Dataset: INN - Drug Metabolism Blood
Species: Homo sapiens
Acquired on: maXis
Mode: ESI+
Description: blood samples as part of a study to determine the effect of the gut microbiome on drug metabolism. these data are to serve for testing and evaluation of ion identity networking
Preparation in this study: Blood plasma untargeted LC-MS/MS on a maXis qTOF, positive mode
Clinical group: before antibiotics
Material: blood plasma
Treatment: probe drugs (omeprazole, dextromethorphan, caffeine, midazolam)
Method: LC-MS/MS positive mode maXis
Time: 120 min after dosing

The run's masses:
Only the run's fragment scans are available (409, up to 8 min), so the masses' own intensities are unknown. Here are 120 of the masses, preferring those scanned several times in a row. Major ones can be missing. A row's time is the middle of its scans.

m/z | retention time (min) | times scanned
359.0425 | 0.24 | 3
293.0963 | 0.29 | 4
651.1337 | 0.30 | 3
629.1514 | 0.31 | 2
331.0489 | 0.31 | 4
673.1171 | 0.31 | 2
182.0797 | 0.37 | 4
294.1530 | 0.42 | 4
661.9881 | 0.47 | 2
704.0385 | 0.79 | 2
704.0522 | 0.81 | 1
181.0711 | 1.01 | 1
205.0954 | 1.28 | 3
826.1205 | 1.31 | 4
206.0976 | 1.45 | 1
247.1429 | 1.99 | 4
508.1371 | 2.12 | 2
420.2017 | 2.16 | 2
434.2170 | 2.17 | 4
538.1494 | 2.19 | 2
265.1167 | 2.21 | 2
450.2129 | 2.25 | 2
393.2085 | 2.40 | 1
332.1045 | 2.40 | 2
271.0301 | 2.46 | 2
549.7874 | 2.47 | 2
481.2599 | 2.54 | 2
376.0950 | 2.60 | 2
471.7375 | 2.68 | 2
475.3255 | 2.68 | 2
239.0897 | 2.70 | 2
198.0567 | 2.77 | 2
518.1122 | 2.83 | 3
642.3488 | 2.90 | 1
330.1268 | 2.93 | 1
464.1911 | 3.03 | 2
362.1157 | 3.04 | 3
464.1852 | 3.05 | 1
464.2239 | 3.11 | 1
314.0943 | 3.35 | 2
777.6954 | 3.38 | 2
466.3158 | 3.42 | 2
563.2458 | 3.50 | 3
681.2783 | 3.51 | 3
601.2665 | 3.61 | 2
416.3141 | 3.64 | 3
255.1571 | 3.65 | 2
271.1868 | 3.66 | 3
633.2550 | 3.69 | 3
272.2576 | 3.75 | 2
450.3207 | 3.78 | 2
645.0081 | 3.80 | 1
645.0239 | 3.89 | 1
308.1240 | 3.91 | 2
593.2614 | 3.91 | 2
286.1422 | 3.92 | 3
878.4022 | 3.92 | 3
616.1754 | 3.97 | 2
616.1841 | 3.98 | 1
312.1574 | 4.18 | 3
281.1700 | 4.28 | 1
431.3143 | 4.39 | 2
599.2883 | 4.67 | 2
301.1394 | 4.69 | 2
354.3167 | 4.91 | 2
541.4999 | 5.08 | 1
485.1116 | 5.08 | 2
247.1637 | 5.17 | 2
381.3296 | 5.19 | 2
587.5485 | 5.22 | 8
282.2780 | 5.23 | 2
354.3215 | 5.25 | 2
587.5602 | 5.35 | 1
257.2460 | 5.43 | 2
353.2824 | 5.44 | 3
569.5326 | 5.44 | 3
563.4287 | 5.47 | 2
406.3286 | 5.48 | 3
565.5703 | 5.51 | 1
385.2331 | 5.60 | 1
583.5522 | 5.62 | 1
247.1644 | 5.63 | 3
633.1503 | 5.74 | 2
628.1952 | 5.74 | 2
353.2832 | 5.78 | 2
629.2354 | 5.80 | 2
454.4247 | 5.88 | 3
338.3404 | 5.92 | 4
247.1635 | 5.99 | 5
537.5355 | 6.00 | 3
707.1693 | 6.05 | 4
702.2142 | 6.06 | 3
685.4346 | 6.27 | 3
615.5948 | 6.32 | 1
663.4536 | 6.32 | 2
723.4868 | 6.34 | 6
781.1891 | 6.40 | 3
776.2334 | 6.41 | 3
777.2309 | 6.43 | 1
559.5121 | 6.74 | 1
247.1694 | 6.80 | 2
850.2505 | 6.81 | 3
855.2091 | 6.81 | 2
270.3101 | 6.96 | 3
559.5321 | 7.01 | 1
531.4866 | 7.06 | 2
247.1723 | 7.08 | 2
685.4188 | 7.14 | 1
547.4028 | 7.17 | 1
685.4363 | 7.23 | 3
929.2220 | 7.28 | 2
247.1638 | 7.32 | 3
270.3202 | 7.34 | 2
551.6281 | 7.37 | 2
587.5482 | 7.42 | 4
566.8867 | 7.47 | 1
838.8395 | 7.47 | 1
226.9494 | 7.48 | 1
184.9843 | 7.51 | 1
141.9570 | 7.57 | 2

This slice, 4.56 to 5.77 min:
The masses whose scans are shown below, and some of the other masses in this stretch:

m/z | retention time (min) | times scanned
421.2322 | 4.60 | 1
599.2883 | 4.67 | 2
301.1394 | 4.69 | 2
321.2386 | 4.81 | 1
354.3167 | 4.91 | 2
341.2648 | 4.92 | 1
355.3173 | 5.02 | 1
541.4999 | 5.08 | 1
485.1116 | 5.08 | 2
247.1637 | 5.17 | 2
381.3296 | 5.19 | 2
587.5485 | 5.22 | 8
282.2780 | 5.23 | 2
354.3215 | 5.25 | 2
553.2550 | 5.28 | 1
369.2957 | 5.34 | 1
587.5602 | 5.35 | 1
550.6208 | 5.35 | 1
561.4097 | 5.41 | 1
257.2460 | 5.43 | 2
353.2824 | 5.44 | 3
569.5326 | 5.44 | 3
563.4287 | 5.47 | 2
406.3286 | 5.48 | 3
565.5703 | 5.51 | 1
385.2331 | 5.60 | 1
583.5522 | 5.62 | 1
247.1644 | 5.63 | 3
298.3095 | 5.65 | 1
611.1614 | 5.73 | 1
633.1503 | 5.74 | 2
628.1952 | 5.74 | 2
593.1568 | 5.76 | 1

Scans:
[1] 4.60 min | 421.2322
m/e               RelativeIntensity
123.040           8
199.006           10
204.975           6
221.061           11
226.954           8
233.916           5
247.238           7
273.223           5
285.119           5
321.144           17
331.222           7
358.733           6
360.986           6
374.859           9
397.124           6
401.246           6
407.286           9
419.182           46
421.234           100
Best ion formula, uncertain: C18H39NaO7P+.

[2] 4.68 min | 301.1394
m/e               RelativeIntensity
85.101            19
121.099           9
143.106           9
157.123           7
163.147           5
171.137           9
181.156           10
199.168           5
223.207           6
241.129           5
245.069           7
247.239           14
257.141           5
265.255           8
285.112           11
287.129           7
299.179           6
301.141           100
Best ion formula, uncertain: C16H22NaO4+. This scan alone may not settle the call.

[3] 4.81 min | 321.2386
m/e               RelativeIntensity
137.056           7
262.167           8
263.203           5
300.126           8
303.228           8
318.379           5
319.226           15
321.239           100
Ion formula C20H33O3+; adduct and structure open. This scan alone may not settle the call.

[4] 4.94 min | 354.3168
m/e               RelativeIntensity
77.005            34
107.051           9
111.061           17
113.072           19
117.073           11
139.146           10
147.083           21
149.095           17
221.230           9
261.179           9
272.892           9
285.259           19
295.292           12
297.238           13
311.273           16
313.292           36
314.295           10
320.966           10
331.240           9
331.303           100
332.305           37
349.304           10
By mass alone: 139.146 C10H19+, 113.072 C5H9N2O+.

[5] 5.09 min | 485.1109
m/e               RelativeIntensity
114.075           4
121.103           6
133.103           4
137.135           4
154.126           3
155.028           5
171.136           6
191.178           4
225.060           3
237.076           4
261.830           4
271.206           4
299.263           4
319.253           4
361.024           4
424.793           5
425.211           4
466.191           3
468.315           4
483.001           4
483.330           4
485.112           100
Best ion formula, uncertain: C23H21F3N2NaO3S+. Another ion of the same compound would help confirm this.

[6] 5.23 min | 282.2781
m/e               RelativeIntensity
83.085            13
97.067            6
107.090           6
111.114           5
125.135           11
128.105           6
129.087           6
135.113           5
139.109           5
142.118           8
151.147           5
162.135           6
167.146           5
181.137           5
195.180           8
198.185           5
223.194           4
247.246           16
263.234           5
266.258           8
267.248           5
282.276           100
Best ion formula, uncertain: C18H36NO+.

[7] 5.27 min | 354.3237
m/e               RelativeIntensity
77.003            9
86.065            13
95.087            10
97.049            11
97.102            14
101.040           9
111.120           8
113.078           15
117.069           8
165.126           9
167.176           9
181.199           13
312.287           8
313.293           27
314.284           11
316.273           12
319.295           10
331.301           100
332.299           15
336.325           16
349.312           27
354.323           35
By mass alone: 97.102 C7H13+, 95.087 C7H11+.

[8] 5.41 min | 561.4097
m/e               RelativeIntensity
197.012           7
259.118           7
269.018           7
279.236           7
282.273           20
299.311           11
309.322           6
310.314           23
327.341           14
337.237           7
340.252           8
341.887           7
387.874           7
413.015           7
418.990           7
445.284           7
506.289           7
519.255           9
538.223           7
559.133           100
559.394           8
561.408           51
Best ion formula, uncertain: C32H58NaO6+. This scan alone may not settle the call. Much of the strong signal is not assigned to this ion.

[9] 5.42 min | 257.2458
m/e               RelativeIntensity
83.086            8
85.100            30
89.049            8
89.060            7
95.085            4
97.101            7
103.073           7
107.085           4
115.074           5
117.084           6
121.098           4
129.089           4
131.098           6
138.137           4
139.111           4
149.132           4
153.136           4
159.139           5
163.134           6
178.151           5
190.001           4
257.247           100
Best ion formula, uncertain: C16H33O2+. Confidence 0.84.
Possible structures for C16H32O2 [M+H]+ (probability):
- Methyl pentadecanoate, CCCCCCCCCCCCCCC(=O)OC: 0.27
- Tetradecyl acetate, CCCCCCCCCCCCCCOC(C)=O: 0.04
- none of these: 0.69
Peaks:
- 257.247 precursor
- 159.139 C9H19O2+ (C7H14 lost)
- 139.111 C9H15O+
- 115.074 C6H11O2+
- 107.085 C8H11+
- 97.101 C7H13+
- 95.085 C7H11+
- 85.100 C6H13+
- 83.086 C6H11+

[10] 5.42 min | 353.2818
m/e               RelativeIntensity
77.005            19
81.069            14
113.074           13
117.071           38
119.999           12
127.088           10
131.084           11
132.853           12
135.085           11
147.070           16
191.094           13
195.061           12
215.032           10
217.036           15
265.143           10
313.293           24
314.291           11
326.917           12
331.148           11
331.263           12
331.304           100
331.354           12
By mass alone: 127.088 C6H11N2O+.

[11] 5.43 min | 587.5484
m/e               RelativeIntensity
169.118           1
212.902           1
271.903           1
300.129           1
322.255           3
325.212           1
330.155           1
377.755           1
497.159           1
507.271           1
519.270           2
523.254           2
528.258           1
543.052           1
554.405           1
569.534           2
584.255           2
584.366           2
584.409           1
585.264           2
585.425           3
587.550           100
Ion formula C36H72N2NaO2+; adduct and structure open. Another ion of the same compound would help confirm this.

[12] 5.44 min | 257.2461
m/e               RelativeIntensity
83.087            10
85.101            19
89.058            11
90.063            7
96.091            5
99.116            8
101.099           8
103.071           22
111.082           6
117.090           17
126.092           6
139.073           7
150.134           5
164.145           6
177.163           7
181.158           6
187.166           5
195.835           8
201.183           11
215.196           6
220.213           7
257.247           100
Best ion formula, uncertain: C16H33O2+.

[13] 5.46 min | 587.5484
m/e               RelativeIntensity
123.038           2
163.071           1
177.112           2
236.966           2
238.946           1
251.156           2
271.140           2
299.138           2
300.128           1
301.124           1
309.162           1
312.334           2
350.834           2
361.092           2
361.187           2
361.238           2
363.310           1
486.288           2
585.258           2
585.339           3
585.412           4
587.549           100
Ion formula C36H72N2NaO2+; adduct and structure open. Another ion of the same compound would help confirm this.

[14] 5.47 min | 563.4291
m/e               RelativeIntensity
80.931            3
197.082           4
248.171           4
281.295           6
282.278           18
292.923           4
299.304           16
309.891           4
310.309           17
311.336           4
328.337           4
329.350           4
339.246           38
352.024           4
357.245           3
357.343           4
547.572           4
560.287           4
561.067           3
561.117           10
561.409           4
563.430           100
Best ion formula, uncertain: C32H60NaO6+. This scan alone may not settle the call.

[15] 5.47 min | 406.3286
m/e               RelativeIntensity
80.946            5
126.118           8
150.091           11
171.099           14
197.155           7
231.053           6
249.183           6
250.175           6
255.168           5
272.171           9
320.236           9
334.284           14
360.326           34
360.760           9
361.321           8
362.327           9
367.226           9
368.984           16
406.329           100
Best ion formula, uncertain: C25H44NO3+. This scan alone may not settle the call.

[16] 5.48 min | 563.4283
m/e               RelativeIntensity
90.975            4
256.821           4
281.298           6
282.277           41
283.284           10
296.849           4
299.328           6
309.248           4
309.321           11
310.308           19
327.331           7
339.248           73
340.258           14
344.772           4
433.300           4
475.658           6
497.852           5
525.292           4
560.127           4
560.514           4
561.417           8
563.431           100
Best ion formula, uncertain: C32H60NaO6+. This scan alone may not settle the call.

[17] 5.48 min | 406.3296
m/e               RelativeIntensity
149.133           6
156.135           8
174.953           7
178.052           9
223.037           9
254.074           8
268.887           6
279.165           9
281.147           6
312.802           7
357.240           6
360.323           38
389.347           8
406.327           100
Best ion formula, uncertain: C25H44NO3+. This scan alone may not settle the call.

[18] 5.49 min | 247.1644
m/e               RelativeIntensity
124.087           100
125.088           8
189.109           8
Best ion formula, uncertain: C12H19N6+. Confidence 0.74.
Peaks:
- 124.087 C6H10N3+

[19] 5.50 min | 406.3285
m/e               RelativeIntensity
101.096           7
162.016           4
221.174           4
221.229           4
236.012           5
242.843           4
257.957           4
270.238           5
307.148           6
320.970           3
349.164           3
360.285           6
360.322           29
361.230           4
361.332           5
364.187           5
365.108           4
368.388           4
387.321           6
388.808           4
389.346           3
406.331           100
Best ion formula, uncertain: C25H44NO3+. This scan alone may not settle the call.

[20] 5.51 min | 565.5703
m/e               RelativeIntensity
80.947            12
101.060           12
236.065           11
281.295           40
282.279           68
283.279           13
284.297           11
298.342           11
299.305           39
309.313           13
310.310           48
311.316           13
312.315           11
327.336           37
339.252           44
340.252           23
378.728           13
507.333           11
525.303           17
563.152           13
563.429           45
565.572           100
Ion formula C36H73N2O2+; adduct and structure open. This scan alone may not settle the call.

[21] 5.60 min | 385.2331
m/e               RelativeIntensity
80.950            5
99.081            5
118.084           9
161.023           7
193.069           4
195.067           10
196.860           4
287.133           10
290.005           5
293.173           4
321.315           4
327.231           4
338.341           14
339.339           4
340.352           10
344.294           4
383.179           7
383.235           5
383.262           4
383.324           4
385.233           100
Best ion formula, uncertain: C22H34NaO4+. This scan alone may not settle the call.

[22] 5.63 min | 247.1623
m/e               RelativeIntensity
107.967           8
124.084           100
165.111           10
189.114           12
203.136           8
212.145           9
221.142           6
Best ion formula, uncertain: C11H23N2O4+. This scan alone may not settle the call.

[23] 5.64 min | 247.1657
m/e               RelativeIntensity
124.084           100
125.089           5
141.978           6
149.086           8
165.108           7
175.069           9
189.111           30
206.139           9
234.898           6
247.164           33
Ion formula C12H19N6+; adduct and structure open. This scan alone may not settle the call. Much of the strong signal is not assigned to this ion.

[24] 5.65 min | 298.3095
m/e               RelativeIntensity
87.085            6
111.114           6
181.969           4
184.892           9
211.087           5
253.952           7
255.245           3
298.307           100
Best ion formula, uncertain: C19H40NO+. This scan alone may not settle the call.

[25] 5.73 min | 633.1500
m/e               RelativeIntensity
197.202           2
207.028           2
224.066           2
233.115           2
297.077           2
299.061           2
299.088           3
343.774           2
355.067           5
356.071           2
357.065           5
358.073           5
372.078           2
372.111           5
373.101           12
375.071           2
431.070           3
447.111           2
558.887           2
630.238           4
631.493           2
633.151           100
Ranked ion formulas (unconfirmed): C29H29O16+, score 0.09.

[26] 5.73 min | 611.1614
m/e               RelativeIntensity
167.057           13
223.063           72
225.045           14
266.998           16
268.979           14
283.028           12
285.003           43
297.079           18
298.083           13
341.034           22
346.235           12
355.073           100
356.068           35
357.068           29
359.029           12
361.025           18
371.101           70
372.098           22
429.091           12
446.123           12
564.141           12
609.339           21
Best ion formula, uncertain: C27H31O16+. Another ion of the same compound would help confirm this. Confidence 0.73.
Peaks:
- 429.091 C14H21O15+
- 371.101 C16H19O10+
- 361.025 C9H13O15+
- 359.029 C13H11O12+
- 357.068 C11H17O13+
- 341.034 C10H13O13+
- 283.028 C8H11O11+
- 266.998 C7H7O11+
- 223.063 C11H11O5+
- 167.057 C5H11O6+

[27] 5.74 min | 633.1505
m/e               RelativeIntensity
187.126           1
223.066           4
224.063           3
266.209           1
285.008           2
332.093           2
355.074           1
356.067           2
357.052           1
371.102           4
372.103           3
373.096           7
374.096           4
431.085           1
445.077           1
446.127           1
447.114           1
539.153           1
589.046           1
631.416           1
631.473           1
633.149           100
Best ion formula, uncertain: C27H30NaO16+. Another ion of the same compound would help confirm this. Confidence 0.67.

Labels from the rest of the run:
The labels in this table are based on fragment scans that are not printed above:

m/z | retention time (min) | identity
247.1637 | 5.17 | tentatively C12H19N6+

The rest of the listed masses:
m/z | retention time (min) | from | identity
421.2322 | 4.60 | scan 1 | tentatively C18H39NaO7P+
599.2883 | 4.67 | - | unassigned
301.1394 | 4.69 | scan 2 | tentatively C16H22NaO4+
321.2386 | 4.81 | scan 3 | probably C20H33O3+
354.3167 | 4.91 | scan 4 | unassigned
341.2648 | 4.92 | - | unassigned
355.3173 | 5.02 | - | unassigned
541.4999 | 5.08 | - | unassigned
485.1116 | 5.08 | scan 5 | tentatively C23H21F3N2NaO3S+
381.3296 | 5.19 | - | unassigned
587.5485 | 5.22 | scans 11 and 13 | probably C36H72N2NaO2+
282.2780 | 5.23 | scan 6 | tentatively C18H36NO+
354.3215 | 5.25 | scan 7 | unassigned
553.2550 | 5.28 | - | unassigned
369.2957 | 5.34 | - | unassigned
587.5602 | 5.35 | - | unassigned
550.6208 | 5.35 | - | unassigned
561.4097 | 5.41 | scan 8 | tentatively C32H58NaO6+ (the spectrum may be mixed)
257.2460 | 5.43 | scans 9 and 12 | tentatively C16H33O2+
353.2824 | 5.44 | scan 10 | unassigned
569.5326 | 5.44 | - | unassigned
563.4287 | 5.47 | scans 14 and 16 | tentatively C32H60NaO6+
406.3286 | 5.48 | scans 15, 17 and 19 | tentatively C25H44NO3+
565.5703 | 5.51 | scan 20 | probably C36H73N2O2+
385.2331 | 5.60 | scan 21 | tentatively C22H34NaO4+
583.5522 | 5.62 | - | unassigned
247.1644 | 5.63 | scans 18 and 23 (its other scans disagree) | tentatively C12H19N6+
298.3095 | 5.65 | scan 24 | tentatively C19H40NO+
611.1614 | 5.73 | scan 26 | tentatively C27H31O16+
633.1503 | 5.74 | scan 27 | tentatively C27H30NaO16+
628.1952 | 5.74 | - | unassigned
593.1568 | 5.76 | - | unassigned